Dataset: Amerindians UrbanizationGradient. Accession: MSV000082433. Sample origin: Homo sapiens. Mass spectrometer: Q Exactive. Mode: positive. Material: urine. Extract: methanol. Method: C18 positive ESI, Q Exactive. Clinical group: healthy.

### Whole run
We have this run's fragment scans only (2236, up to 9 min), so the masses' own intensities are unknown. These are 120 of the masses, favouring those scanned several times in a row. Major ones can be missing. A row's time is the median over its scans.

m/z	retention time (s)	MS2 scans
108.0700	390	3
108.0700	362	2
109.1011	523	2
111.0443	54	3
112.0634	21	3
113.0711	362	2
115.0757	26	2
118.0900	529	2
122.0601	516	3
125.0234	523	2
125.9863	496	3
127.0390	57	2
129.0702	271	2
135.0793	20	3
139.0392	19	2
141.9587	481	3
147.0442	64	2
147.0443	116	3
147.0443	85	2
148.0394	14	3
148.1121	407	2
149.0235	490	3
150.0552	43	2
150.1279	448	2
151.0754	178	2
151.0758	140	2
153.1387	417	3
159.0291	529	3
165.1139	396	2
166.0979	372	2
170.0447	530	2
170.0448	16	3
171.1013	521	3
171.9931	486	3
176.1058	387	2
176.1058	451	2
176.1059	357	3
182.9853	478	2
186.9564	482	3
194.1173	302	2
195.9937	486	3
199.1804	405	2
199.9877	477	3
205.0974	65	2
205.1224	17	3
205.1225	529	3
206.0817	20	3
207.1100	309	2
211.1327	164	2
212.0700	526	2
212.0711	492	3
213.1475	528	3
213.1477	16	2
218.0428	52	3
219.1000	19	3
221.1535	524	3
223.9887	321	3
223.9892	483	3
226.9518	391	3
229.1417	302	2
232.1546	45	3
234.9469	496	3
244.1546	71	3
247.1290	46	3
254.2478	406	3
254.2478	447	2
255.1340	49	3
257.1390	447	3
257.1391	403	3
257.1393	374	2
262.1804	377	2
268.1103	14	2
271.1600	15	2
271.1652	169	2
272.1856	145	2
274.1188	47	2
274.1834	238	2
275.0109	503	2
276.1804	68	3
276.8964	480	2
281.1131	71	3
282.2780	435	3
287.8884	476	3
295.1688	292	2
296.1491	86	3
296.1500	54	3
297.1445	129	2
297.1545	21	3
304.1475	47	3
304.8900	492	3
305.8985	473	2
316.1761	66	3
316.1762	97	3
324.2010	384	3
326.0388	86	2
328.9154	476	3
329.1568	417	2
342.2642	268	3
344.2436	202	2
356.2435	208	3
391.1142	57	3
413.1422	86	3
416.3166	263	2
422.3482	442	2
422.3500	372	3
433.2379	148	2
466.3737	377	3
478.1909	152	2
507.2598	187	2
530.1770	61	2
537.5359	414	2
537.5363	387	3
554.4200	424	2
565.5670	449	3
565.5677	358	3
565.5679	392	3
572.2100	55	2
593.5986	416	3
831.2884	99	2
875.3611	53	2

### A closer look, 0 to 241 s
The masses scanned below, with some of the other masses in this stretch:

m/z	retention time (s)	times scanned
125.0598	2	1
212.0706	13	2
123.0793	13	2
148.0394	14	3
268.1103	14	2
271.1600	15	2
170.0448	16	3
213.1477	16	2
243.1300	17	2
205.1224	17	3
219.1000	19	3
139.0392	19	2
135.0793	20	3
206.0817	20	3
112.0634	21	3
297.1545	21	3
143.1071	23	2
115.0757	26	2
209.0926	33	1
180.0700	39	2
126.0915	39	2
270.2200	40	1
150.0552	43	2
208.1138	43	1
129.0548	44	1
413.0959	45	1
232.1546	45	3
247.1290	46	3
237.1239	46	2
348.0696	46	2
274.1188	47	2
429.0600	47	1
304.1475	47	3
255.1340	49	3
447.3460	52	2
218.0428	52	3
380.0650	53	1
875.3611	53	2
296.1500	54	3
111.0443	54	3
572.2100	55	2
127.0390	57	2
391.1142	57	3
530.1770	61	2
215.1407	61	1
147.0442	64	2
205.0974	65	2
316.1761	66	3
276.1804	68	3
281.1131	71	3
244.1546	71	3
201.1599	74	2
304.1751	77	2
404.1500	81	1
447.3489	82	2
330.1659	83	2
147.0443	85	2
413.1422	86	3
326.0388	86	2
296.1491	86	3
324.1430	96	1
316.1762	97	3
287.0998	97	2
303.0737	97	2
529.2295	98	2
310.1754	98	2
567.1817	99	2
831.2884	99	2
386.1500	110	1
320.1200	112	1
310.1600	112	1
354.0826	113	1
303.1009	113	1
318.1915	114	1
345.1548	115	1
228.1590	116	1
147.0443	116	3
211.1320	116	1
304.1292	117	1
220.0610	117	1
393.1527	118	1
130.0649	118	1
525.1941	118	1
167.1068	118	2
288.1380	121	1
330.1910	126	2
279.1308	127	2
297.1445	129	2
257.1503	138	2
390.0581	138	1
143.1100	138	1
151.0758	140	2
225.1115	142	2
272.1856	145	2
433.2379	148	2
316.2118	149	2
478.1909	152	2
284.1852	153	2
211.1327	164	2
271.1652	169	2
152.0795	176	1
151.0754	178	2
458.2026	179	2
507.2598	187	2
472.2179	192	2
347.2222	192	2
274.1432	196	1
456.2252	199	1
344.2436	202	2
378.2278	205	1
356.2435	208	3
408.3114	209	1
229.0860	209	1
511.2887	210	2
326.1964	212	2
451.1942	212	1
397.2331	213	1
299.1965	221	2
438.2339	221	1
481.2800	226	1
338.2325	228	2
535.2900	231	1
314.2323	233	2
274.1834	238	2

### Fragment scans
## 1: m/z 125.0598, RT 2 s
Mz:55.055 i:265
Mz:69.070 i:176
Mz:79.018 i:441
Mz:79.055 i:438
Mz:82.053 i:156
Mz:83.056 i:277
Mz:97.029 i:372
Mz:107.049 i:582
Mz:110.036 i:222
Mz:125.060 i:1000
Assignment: Ion C7H9O2+, likely [M+H]+ of C7H8O2; structure open. Estimated probability 0.79.
Peak formulas, by exact mass:
  125.060 C7H9O2+ precursor
  110.036 C6H6O2+•
  107.049 C7H7O+ (loss of H2O)
  97.029 C5H5O2+ (loss of C2H4)
  79.055 C6H7+ (loss of CH2O2)
  79.018 C5H3O+ (loss of C2H6O)
  69.070 C5H9+ (loss of C2O2)
  55.055 C4H7+ (loss of C3H2O2)

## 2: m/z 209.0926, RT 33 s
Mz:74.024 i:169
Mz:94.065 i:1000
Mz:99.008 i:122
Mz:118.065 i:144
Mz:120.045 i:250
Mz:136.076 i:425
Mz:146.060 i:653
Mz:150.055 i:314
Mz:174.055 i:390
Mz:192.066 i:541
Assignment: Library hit: Kynurenine; C10H12N2O3; [M+H]+; Nc1ccccc1C(=O)CC(N)C(=O)O.
Peak formulas, by exact mass:
  192.066 C10H10NO3+ (loss of NH3)
  174.055 C10H8NO2+ (loss of H2O + NH3)
  150.055 C8H8NO2+ (loss of C2H5NO)
  146.060 C9H8NO+ (loss of CH5NO2)
  136.076 C8H10NO+ from *CC(=O)c1ccccc1N
  120.045 C7H6NO+ from *C(=O)c1ccccc1N
  118.065 C8H8N+ (loss of C2H5NO3)
  99.008 C4H3O3+
  94.065 C6H8N+ from *c1ccccc1N
  74.024 C2H4NO2+

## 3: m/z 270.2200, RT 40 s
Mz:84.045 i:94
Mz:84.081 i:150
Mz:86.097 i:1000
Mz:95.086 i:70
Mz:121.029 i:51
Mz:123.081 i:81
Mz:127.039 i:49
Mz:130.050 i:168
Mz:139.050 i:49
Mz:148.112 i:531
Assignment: By mass alone: 148.112 C10H14N+, 95.086 C7H11+, 86.097 C5H12N+, 84.081 C5H10N+.

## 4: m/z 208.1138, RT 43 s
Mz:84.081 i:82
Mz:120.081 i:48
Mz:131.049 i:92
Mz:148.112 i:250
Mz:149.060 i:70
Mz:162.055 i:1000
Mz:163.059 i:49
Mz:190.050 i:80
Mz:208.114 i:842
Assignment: By mass alone: 148.112 C10H14N+, 84.081 C5H10N+.

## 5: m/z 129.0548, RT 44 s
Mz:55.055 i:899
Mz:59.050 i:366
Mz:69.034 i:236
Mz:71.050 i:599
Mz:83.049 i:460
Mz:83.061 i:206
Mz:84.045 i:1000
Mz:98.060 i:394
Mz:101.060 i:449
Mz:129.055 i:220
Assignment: Mass differences fit CO to 101.060, CH2O2 to 83.049, C2H4O2 to 69.034, C2H2O3 to 55.055. By mass alone: 101.060 C5H9O2+, 84.045 C4H6NO+, 83.061 C4H7N2+, 83.049 C5H7O+, 71.050 C4H7O+, 69.034 C4H5O+, 59.050 C3H7O+, 55.055 C4H7+.

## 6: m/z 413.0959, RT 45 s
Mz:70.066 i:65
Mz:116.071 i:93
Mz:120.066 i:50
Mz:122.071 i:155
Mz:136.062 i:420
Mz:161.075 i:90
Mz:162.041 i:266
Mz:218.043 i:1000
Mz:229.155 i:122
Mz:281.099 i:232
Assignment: The ion is C18H18N2NaO8+. This ion alone may not settle the call.

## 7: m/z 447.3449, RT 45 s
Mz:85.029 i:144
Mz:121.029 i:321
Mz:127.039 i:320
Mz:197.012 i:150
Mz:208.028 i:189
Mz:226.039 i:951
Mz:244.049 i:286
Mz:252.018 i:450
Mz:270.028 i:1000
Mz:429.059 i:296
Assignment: By mass alone: 85.029 C4H5O2+.

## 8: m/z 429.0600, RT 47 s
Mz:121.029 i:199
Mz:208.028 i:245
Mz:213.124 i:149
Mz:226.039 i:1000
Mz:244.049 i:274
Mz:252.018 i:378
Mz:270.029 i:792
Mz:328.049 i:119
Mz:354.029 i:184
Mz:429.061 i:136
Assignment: Mass differences fit C2H5NO2 to 354.029. Tentative formulas, best first: C16H17N2O10S+, score 0.15.

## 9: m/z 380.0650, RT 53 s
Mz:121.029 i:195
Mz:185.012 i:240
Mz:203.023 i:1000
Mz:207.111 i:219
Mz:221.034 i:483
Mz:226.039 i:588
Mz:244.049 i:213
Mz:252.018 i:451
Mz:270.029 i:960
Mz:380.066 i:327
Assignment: Tentative formulas, best first: C16H15ClN3O6+, score 0.22.

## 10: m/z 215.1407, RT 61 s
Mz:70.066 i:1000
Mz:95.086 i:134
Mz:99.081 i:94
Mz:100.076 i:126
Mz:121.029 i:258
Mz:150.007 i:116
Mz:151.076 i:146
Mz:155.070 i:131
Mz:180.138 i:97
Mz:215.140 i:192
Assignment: By mass alone: 155.070 C8H11O3+, 100.076 C5H10NO+, 99.081 C6H11O+, 95.086 C7H11+, 70.066 C4H8N+.

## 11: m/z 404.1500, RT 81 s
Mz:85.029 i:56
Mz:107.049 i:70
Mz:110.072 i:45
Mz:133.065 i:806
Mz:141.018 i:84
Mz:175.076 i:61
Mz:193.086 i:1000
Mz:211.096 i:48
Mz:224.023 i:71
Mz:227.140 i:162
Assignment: By mass alone: 107.049 C7H7O+, 85.029 C4H5O2+. Tentative formulas, best first: C16H26N3O7S+, score 0.09.

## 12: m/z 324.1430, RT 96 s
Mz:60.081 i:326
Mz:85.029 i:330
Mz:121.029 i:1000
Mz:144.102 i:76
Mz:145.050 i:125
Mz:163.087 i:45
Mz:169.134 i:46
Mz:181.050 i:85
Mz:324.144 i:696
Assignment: Best ion formula, uncertain: C16H22NO6+. Estimated probability 0.88.
Peak formulas, by exact mass:
  324.144 C16H22NO6+ precursor
  181.050 C9H9O4+
  145.050 C6H9O4+
  144.102 C7H14NO2+
  121.029 C7H5O2+
  85.029 C4H5O2+
  60.081 C3H10N+

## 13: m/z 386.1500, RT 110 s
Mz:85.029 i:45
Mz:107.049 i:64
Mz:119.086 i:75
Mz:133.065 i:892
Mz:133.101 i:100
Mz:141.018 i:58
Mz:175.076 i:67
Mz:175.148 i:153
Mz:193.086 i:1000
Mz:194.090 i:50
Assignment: By mass alone: 133.101 C10H13+, 119.086 C9H11+.

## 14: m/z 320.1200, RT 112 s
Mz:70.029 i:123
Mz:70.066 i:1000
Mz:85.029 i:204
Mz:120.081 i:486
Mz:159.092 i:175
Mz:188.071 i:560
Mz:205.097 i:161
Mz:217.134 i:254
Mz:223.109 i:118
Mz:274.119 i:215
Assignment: By mass alone: 159.092 C10H11N2+, 120.081 C8H10N+, 85.029 C4H5O2+, 70.066 C4H8N+, 70.029 C3H4NO+.

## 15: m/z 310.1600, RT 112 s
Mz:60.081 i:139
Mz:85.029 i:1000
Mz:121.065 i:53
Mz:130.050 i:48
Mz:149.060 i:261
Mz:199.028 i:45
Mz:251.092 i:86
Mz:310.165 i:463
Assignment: By mass alone: 121.065 C8H9O+, 85.029 C4H5O2+, 60.081 C3H10N+.

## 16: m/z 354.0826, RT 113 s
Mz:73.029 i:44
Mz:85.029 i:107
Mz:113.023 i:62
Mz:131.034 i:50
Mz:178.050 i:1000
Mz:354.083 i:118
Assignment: Ion C15H16NO9+, likely [M+H]+ of C15H15NO9; structure open. Estimated probability 0.86.
Peak formulas, by exact mass:
  354.083 C15H16NO9+ precursor
  178.050 C9H8NO3+
  131.034 C5H7O4+
  113.023 C5H5O3+
  85.029 C4H5O2+
  73.029 C3H5O2+

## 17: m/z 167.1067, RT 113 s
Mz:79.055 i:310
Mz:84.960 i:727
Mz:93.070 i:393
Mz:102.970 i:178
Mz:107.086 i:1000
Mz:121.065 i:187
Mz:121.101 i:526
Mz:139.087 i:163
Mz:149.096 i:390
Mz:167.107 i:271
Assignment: Mass differences fit H2O to 149.096, CH2O2 to 121.101, C2H6O to 121.065, C2H4O2 to 107.086. By mass alone: 149.096 C10H13O+, 121.101 C9H13+, 121.065 C8H9O+, 107.086 C8H11+, 93.070 C7H9+, 79.055 C6H7+.

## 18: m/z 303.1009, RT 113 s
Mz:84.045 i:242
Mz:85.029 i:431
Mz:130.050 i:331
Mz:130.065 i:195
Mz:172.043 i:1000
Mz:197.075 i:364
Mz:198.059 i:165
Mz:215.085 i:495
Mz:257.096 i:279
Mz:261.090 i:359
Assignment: Ion C12H19N2O5S+, likely [M+H]+ of C12H18N2O5S; structure open. Estimated probability 0.87.
Peak formulas, by exact mass:
  261.090 C10H17N2O4S+ (loss of C2H2O)
  257.096 C11H17N2O3S+ (loss of CH2O2)
  215.085 C9H15N2O2S+ (loss of C3H4O3)
  198.059 C9H12NO2S+
  197.075 C9H13N2OS+
  172.043 C7H10NO2S+
  130.065 C9H8N+
  130.050 C5H8NO3+
  85.029 C4H5O2+
  84.045 C4H6NO+

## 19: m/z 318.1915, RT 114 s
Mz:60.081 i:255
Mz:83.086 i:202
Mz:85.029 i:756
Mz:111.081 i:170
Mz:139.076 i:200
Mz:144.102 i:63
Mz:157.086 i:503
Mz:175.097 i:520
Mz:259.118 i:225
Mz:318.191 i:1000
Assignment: A weak lead: CAR 8:1;O2, C15H27NO6, [M+H]+. Estimated probability 0.53.
Peak formulas, by exact mass:
  318.191 C15H28NO6+ precursor
  259.118 C12H19O6+ (loss of C3H9N)
  175.097 C8H15O4+
  157.086 C8H13O3+
  144.102 C7H14NO2+
  139.076 C8H11O2+
  111.081 C7H11O+
  85.029 C4H5O2+
  83.086 C6H11+
  60.081 C3H10N+

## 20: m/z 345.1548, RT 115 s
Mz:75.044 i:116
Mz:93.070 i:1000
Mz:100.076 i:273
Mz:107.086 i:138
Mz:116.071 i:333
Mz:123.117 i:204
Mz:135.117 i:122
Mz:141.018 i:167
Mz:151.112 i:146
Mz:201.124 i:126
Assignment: By mass alone: 151.112 C10H15O+, 135.117 C10H15+, 123.117 C9H15+, 116.071 C5H10NO2+, 107.086 C8H11+, 100.076 C5H10NO+, 93.070 C7H9+, 75.044 C3H7O2+.

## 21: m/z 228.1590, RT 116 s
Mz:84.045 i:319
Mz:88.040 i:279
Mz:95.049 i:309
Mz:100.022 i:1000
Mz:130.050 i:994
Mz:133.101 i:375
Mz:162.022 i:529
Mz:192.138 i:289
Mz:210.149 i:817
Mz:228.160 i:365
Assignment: The ion is C12H22NO3+. This scan alone may not settle the call. Estimated probability 0.95.
Peak formulas, by exact mass:
  228.160 C12H22NO3+ precursor
  210.149 C12H20NO2+ (loss of H2O)
  192.138 C12H18NO+ (loss of 2 H2O)
  133.101 C10H13+
  130.050 C5H8NO3+ (loss of C7H14)
  95.049 C6H7O+
  88.040 C3H6NO2+
  84.045 C4H6NO+

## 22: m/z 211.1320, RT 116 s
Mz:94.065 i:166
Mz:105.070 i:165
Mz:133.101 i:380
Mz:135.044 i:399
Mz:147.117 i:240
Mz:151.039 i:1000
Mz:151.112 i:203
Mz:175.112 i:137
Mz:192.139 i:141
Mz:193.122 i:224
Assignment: Ion C12H19O3+, likely [M+H]+ of C12H18O3; structure open.

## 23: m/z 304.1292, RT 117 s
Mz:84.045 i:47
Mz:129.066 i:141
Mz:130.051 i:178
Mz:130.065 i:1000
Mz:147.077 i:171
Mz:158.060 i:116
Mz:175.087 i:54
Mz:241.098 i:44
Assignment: [M+H]+ of C15H17N3O4, probably indol-3-ylacetylglutamine, NC(=O)CCC(NC(=O)Cc1c[nH]c2ccccc12)C(=O)O. Estimated probability 0.72.
Peak formulas, by exact mass:
  241.098 C14H13N2O2+ (loss of CH5NO2)
  175.087 C10H11N2O+ from *NC(=O)Cc1c[nH]c2ccccc12
  158.060 C10H8NO+ from *C(=O)Cc1c[nH]c2ccccc12
  147.077 C5H11N2O3+ from *NC(CCC(N)=O)C(=O)O
  130.065 C9H8N+ indolylmethyl (quinolinium)
  130.051 C5H8NO3+ from *C(CCC(N)=O)C(=O)O
  129.066 C5H9N2O2+
  84.045 C4H6NO+
Chance of each structure for C15H17N3O4 [M+H]+:
  indol-3-ylacetylglutamine, NC(=O)CCC(NC(=O)Cc1c[nH]c2ccccc12)C(=O)O (0.72)
  other (0.28)

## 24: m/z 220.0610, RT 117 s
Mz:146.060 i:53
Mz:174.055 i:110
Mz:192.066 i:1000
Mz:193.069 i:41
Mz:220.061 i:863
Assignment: Tentatively 4-hydroxy-8-methoxyquinoline-2-carboxylic acid, COc1cccc2c(O)cc(C(=O)O)nc12 (C11H9NO4, [M+H]+). Estimated probability 0.56.
Peak formulas, by exact mass:
  220.061 C11H10NO4+ precursor
  192.066 C10H10NO3+ (loss of CO)
  174.055 C10H8NO2+ (loss of CH2O2)
  146.060 C9H8NO+ (loss of C2H2O3)
Chance of each structure for C11H9NO4 [M+H]+:
  4-hydroxy-8-methoxyquinoline-2-carboxylic acid, COc1cccc2c(O)cc(C(=O)O)nc12 (0.56)
  other (0.44)

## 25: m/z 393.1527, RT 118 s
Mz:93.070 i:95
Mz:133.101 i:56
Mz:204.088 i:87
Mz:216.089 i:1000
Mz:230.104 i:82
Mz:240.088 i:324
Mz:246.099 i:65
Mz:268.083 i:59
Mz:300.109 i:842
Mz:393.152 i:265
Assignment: Tentatively COC(=O)NC(C(=O)OC)C(O)Cc1c(C)nc2n(C)c3nc[nH]c3c(=O)n12 (C16H20N6O6, [M+H]+). Estimated probability 0.66.
Peak formulas, by exact mass:
  393.152 C16H21N6O6+ precursor
  300.109 C14H14N5O3+ (loss of C2H7NO3)
  216.089 C10H10N5O+
  204.088 C9H10N5O+
  133.101 C10H13+
  93.070 C7H9+
Chance of each structure for C16H20N6O6 [M+H]+:
  COC(=O)NC(C(=O)OC)C(O)Cc1c(C)nc2n(C)c3nc[nH]c3c(=O)n12 (0.66)
  COC(=O)NC(CC(O)c1c(C)nc2n(C)c3nc[nH]c3c(=O)n12)C(=O)OC (in silico) (0.03)
  other (0.31)

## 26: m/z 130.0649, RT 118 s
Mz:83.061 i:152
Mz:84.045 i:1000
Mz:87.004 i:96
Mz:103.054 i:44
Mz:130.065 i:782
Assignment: The ion is C9H8N+. This ion alone may not settle the call. Much of the strong signal is not assigned to this ion.

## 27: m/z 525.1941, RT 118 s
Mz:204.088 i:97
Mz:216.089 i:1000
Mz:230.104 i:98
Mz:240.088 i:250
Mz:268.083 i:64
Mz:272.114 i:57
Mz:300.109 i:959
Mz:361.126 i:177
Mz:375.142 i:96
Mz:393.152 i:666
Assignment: Tentatively COC(=O)NC(C(=O)OC)C(O)Cc1c(C)nc2n(C)c3c(ncn3C3OC(CO)C(O)C3O)c(=O)n12 (C21H28N6O10, [M+H]+). Estimated probability 0.59. Class: Purine nucleosides.
Peak formulas, by exact mass:
  393.152 C16H21N6O6+
  230.104 C11H12N5O+
  216.089 C10H10N5O+
  204.088 C9H10N5O+
Chance of each structure for C21H28N6O10 [M+H]+:
  COC(=O)NC(C(=O)OC)C(O)Cc1c(C)nc2n(C)c3c(ncn3C3OC(CO)C(O)C3O)c(=O)n12 (0.59)
  other (0.41)

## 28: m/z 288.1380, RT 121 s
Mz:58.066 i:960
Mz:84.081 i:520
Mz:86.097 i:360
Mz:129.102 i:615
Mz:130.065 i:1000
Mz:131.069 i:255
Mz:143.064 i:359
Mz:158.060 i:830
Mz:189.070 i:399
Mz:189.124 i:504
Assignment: Tentative formulas, best first: C12H22N3O3S+, score 0.71. If right, neutral C12H21N3O3S, [M+H]+. Under C12H22N3O3S+: fragment formulas: 189.124 C8H17N2O3+, 189.070 C7H13N2O2S+, 158.060 C10H8NO+, 143.064 C6H11N2S+, 130.065 C9H8N+, 129.102 C6H13N2O+, 86.097 C5H12N+, 84.081 C5H10N+, 58.066 C3H8N+.

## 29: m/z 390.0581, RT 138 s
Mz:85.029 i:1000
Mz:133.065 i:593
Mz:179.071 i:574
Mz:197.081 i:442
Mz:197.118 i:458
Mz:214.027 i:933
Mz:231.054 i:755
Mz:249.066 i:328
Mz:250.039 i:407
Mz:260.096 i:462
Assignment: Mass differences fit C6H8O6 to 214.027. By mass alone: 85.029 C4H5O2+.

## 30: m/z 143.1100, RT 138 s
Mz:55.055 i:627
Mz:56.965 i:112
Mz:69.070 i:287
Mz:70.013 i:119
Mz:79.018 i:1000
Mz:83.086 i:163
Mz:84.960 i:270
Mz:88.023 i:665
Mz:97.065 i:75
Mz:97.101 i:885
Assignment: Unknown.

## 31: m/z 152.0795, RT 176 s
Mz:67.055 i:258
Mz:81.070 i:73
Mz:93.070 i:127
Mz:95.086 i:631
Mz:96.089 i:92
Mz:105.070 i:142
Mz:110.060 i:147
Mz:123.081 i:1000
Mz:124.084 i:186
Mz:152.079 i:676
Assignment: Best ion formula, uncertain: C9H11O2+. What was isolated is the M+1 isotope of that ion. Estimated probability 0.68.

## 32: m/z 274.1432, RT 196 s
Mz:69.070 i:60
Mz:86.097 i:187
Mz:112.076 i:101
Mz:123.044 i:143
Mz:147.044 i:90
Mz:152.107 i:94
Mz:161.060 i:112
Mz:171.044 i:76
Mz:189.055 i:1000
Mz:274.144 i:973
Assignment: Tentatively O=C(C=CC=Cc1ccc(O)c(O)c1)N1CCCCC1 (C16H19NO3, [M+H]+). Estimated probability 0.65.
Peak formulas, by exact mass:
  274.144 C16H20NO3+ precursor
  189.055 C11H9O3+ (loss of C5H11N)
  171.044 C11H7O2+
  161.060 C10H9O2+
  152.107 C9H14NO+
  147.044 C9H7O2+
  123.044 C7H7O2+
  112.076 C6H10NO+
  86.097 C5H12N+
  69.070 C5H9+
Chance of each structure for C16H19NO3 [M+H]+:
  O=C(C=CC=Cc1ccc(O)c(O)c1)N1CCCCC1 (0.65)
  other (0.35)

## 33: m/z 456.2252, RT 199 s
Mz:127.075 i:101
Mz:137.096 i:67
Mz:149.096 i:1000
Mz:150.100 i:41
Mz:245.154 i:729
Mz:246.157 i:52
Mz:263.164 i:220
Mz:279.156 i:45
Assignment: Ion C22H34NO9+, likely [M+NH4]+ of C22H30O9; structure open. Estimated probability 0.97. Class: Organooxygen compounds.
Peak formulas, by exact mass:
  263.164 C16H23O3+
  245.154 C16H21O2+
  149.096 C10H13O+
  137.096 C9H13O+
  127.075 C7H11O2+

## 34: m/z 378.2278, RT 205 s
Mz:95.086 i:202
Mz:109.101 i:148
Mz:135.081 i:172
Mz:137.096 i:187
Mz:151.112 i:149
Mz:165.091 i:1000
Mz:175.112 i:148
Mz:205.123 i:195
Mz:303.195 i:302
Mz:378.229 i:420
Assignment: Ion C21H32NO5+, likely [M+H]+ of C21H31NO5; structure open. Estimated probability 0.83.
Peak formulas, by exact mass:
  378.229 C21H32NO5+ precursor
  303.195 C19H27O3+ (loss of C2H5NO2)
  205.123 C13H17O2+
  175.112 C12H15O+
  165.091 C10H13O2+
  151.112 C10H15O+
  137.096 C9H13O+
  135.081 C9H11O+
  109.101 C8H13+
  95.086 C7H11+
Chance of each structure for C21H31NO5 [M+H]+:
  Cc1c(C)c2c(c(C)c1O)CCC(C)(CCCC(C)C(=O)NCC(=O)O)O2 (in silico) (0.13)
  other (0.87)

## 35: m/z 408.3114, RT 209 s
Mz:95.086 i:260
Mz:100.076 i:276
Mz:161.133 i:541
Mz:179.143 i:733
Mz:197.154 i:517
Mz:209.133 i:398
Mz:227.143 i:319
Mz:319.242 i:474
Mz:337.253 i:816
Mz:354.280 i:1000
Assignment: The ion is C24H42NO4+. Estimated probability 0.99. Class: Steroids and steroid derivatives.
Peak formulas, by exact mass:
  354.280 C24H36NO+ (loss of 3 H2O)
  337.253 C24H33O+
  319.242 C24H31+
  209.133 C16H17+
  197.154 C12H21O2+
  179.143 C12H19O+
  161.133 C12H17+
  100.076 C5H10NO+
  95.086 C7H11+

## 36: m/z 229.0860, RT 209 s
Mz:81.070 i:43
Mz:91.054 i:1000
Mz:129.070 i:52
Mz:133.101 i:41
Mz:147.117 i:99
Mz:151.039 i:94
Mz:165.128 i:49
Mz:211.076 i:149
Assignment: The ion is C14H13O3+. Estimated probability 0.99.
Peak formulas, by exact mass:
  211.076 C14H11O2+ (loss of H2O)
  151.039 C8H7O3+ (loss of C6H6)
  129.070 C10H9+
  91.054 C7H7+
  81.070 C6H9+

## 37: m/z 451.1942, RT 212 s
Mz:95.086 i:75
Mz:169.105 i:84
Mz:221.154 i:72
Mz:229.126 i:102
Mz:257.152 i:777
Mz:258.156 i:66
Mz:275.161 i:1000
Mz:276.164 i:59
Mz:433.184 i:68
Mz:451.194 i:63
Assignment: Ion C21H32NaO9+, likely [M+Na]+ of C21H32O9; structure open. Estimated probability 0.93.
Peak formulas, by exact mass:
  451.194 C21H32NaO9+ precursor
  433.184 C21H30NaO8+ (loss of H2O)
  275.161 C15H24NaO3+
  257.152 C15H22NaO2+
  221.154 C14H21O2+
  95.086 C7H11+

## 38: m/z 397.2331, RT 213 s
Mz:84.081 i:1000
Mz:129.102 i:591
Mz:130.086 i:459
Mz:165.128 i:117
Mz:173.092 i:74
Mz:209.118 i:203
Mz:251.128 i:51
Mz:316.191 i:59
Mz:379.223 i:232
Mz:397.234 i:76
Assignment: Ion C20H33N2O6+, likely [M+H]+ of C20H32N2O6; structure open. Estimated probability 0.91.
Peak formulas, by exact mass:
  397.234 C20H33N2O6+ precursor
  379.223 C20H31N2O5+ (loss of H2O)
  316.191 C19H26NO3+
  251.128 C14H19O4+
  209.118 C12H17O3+
  173.092 C7H13N2O3+
  165.128 C11H17O+
  130.086 C6H12NO2+
  129.102 C6H13N2O+
  84.081 C5H10N+

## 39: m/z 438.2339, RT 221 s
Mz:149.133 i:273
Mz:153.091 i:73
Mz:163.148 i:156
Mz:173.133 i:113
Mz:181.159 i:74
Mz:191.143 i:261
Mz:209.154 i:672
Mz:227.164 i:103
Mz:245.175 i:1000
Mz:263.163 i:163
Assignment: Ion C19H36NO10+, likely [M+NH4]+ of C19H32O10; structure open. Estimated probability 0.98.
Peak formulas, by exact mass:
  245.175 C13H25O4+
  227.164 C13H23O3+
  209.154 C13H21O2+
  191.143 C13H19O+
  181.159 C12H21O+
  173.133 C13H17+
  163.148 C12H19+
  153.091 C9H13O2+
  149.133 C11H17+

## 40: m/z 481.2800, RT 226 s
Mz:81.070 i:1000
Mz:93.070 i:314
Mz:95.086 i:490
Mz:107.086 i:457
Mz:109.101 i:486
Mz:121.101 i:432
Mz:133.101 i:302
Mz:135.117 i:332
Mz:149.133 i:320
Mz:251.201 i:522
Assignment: Tentative formulas, best first: C26H41O8+, score 0.84. Under C26H41O8+: assigned product ions: 251.201 C16H27O2+, 149.133 C11H17+, 135.117 C10H15+, 133.101 C10H13+, 121.101 C9H13+, 109.101 C8H13+, 107.086 C8H11+, 95.086 C7H11+, 93.070 C7H9+, 81.070 C6H9+.

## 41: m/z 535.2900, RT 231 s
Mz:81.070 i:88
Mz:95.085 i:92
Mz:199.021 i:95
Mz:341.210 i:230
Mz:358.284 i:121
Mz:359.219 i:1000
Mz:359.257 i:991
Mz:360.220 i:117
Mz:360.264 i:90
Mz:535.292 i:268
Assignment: Ion C27H44NaO9+, likely [M+Na]+ of C27H44O9; structure open. Estimated probability 0.92.
Peak formulas, by exact mass:
  535.292 C27H44NaO9+ precursor
  359.257 C21H36NaO3+
  359.219 C20H32NaO4+
  341.210 C20H30NaO3+
  199.021 C6H8NaO6+
  95.085 C7H11+
  81.070 C6H9+

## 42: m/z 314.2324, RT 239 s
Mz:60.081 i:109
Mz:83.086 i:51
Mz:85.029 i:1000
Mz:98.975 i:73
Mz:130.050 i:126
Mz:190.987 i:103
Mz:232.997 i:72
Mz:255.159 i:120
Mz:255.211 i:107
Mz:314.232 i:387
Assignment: [M+H]+ of CAR 10:1, C17H31NO4 (rule-based lipid annotation).
Peak formulas, by exact mass:
  314.232 C17H32NO4+ precursor
  255.159 C14H23O4+ (loss of C3H9N)
  130.050 C5H8NO3+
  85.029 C4H5O2+
  83.086 C6H11+
  60.081 C3H10N+

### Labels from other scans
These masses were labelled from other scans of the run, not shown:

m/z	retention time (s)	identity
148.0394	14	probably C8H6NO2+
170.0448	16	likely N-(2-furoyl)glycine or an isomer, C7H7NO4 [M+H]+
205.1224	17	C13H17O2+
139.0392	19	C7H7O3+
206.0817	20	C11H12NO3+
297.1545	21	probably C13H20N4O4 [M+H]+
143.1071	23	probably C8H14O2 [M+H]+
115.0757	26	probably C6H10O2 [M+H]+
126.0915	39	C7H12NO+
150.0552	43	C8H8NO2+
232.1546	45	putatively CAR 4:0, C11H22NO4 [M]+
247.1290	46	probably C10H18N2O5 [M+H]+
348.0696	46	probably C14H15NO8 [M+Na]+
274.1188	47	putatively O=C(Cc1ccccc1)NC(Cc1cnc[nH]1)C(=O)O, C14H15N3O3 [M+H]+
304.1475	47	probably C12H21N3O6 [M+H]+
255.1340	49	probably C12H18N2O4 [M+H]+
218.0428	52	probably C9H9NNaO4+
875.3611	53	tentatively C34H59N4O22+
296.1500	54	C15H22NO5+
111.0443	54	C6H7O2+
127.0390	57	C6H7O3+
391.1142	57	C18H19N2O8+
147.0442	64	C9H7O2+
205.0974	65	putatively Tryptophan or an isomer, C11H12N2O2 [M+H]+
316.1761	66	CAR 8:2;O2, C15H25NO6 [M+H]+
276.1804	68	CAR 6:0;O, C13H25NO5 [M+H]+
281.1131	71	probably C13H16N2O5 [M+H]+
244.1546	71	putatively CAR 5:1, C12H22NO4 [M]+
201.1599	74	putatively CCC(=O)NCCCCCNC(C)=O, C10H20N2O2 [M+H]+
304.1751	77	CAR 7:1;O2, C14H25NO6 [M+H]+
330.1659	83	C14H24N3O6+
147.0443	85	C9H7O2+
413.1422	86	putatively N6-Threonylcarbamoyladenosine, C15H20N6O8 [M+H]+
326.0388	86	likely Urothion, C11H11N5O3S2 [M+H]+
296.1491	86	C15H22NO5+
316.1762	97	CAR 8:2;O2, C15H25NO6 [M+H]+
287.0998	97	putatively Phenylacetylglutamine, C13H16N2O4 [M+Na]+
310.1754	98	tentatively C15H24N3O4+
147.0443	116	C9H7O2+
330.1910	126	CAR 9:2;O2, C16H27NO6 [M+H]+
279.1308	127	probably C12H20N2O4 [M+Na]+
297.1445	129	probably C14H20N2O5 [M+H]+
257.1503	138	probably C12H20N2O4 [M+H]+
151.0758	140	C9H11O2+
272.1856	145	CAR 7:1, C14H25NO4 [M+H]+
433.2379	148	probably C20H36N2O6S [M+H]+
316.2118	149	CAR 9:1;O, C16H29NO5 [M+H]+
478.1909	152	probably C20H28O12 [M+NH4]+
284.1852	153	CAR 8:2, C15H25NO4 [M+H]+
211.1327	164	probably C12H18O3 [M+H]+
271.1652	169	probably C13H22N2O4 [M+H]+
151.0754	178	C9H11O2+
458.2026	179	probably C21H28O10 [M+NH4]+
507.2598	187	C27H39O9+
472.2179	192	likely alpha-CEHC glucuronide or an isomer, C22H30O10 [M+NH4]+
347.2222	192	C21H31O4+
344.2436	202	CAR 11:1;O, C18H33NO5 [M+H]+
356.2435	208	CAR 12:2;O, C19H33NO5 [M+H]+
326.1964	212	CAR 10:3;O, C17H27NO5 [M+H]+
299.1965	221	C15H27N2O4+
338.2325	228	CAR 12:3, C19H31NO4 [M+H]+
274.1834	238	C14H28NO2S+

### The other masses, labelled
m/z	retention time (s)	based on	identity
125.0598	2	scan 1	probably C7H8O2 [M+H]+
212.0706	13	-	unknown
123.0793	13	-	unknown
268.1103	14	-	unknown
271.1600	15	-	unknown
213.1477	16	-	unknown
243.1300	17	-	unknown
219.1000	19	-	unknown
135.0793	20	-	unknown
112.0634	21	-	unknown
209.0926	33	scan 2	putatively Kynurenine, C10H12N2O3 [M+H]+
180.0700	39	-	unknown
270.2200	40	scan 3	unknown
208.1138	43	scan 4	unknown
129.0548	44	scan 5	unknown
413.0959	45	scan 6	probably C18H18N2NaO8+
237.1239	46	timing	probably [M+H-H2O]+ of the molecule that gives 255.1340 (C12H18N2O4)
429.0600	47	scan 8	unknown
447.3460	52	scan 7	unknown
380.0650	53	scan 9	unknown
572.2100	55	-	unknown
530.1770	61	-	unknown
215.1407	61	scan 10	unknown
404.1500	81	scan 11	unknown
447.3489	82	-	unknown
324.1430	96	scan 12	tentatively C16H22NO6+
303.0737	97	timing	probably [M+K]+ of the molecule that gives 287.0998 (putatively Phenylacetylglutamine)
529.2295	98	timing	probably [2M+H]+ of the molecule that gives 287.0998 (putatively Phenylacetylglutamine)
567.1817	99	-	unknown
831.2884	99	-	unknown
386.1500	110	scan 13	unknown
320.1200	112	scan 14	unknown
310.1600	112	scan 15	unknown
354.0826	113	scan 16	probably C15H15NO9 [M+H]+
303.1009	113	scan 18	probably C12H18N2O5S [M+H]+
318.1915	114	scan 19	tentatively CAR 8:1;O2, C15H27NO6 [M+H]+
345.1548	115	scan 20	unknown
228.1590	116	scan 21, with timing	probably [M+NH4]+ of the molecule that gives 211.1320 (C12H18O3)
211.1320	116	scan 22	probably C12H18O3 [M+H]+
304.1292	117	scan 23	likely indol-3-ylacetylglutamine, C15H17N3O4 [M+H]+
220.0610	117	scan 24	tentatively 4-hydroxy-8-methoxyquinoline-2-carboxylic acid, C11H9NO4 [M+H]+
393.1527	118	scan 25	tentatively COC(=O)NC(C(=O)OC)C(O)Cc1c(C)nc2n(C)c3nc[nH]c3c(=O)n12, C16H20N6O6 [M+H]+
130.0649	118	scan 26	probably C9H8N+ (the spectrum may be mixed)
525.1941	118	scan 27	tentatively COC(=O)NC(C(=O)OC)C(O)Cc1c(C)nc2n(C)c3c(ncn3C3OC(CO)C(O)C3O)c(=O)n12, C21H28N6O10 [M+H]+
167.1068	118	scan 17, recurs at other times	unknown (perhaps background, or a peak's tail)
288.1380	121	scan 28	unknown
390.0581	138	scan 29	unknown
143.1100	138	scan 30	unknown
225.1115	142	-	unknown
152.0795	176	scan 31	perhaps an isotope peak of C9H11O2+
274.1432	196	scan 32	tentatively O=C(C=CC=Cc1ccc(O)c(O)c1)N1CCCCC1, C16H19NO3 [M+H]+
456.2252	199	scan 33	probably C22H30O9 [M+NH4]+
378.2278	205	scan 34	probably C21H31NO5 [M+H]+
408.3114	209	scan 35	C24H42NO4+
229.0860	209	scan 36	C14H13O3+
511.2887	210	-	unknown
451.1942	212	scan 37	probably C21H32O9 [M+Na]+
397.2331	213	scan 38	probably C20H32N2O6 [M+H]+
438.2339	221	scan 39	probably C19H32O10 [M+NH4]+
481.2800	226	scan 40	unknown
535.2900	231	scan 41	probably C27H44O9 [M+Na]+
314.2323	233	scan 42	CAR 10:1, C17H31NO4 [M+H]+

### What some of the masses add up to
- At 49 s, 2 masses probably come from one molecule, C12H18N2O4: 255.1340 [M+H]+ and 237.1239 [M+H-H2O]+.
- At 97 s, 3 masses probably come from one molecule, putatively Phenylacetylglutamine (C13H16N2O4): 287.0998 [M+Na]+, 303.0737 [M+K]+ and 529.2295 [2M+H]+.
- At 116 s, 2 masses probably come from one molecule, C12H18O3: 211.1320 [M+H]+ and 228.1590 [M+NH4]+.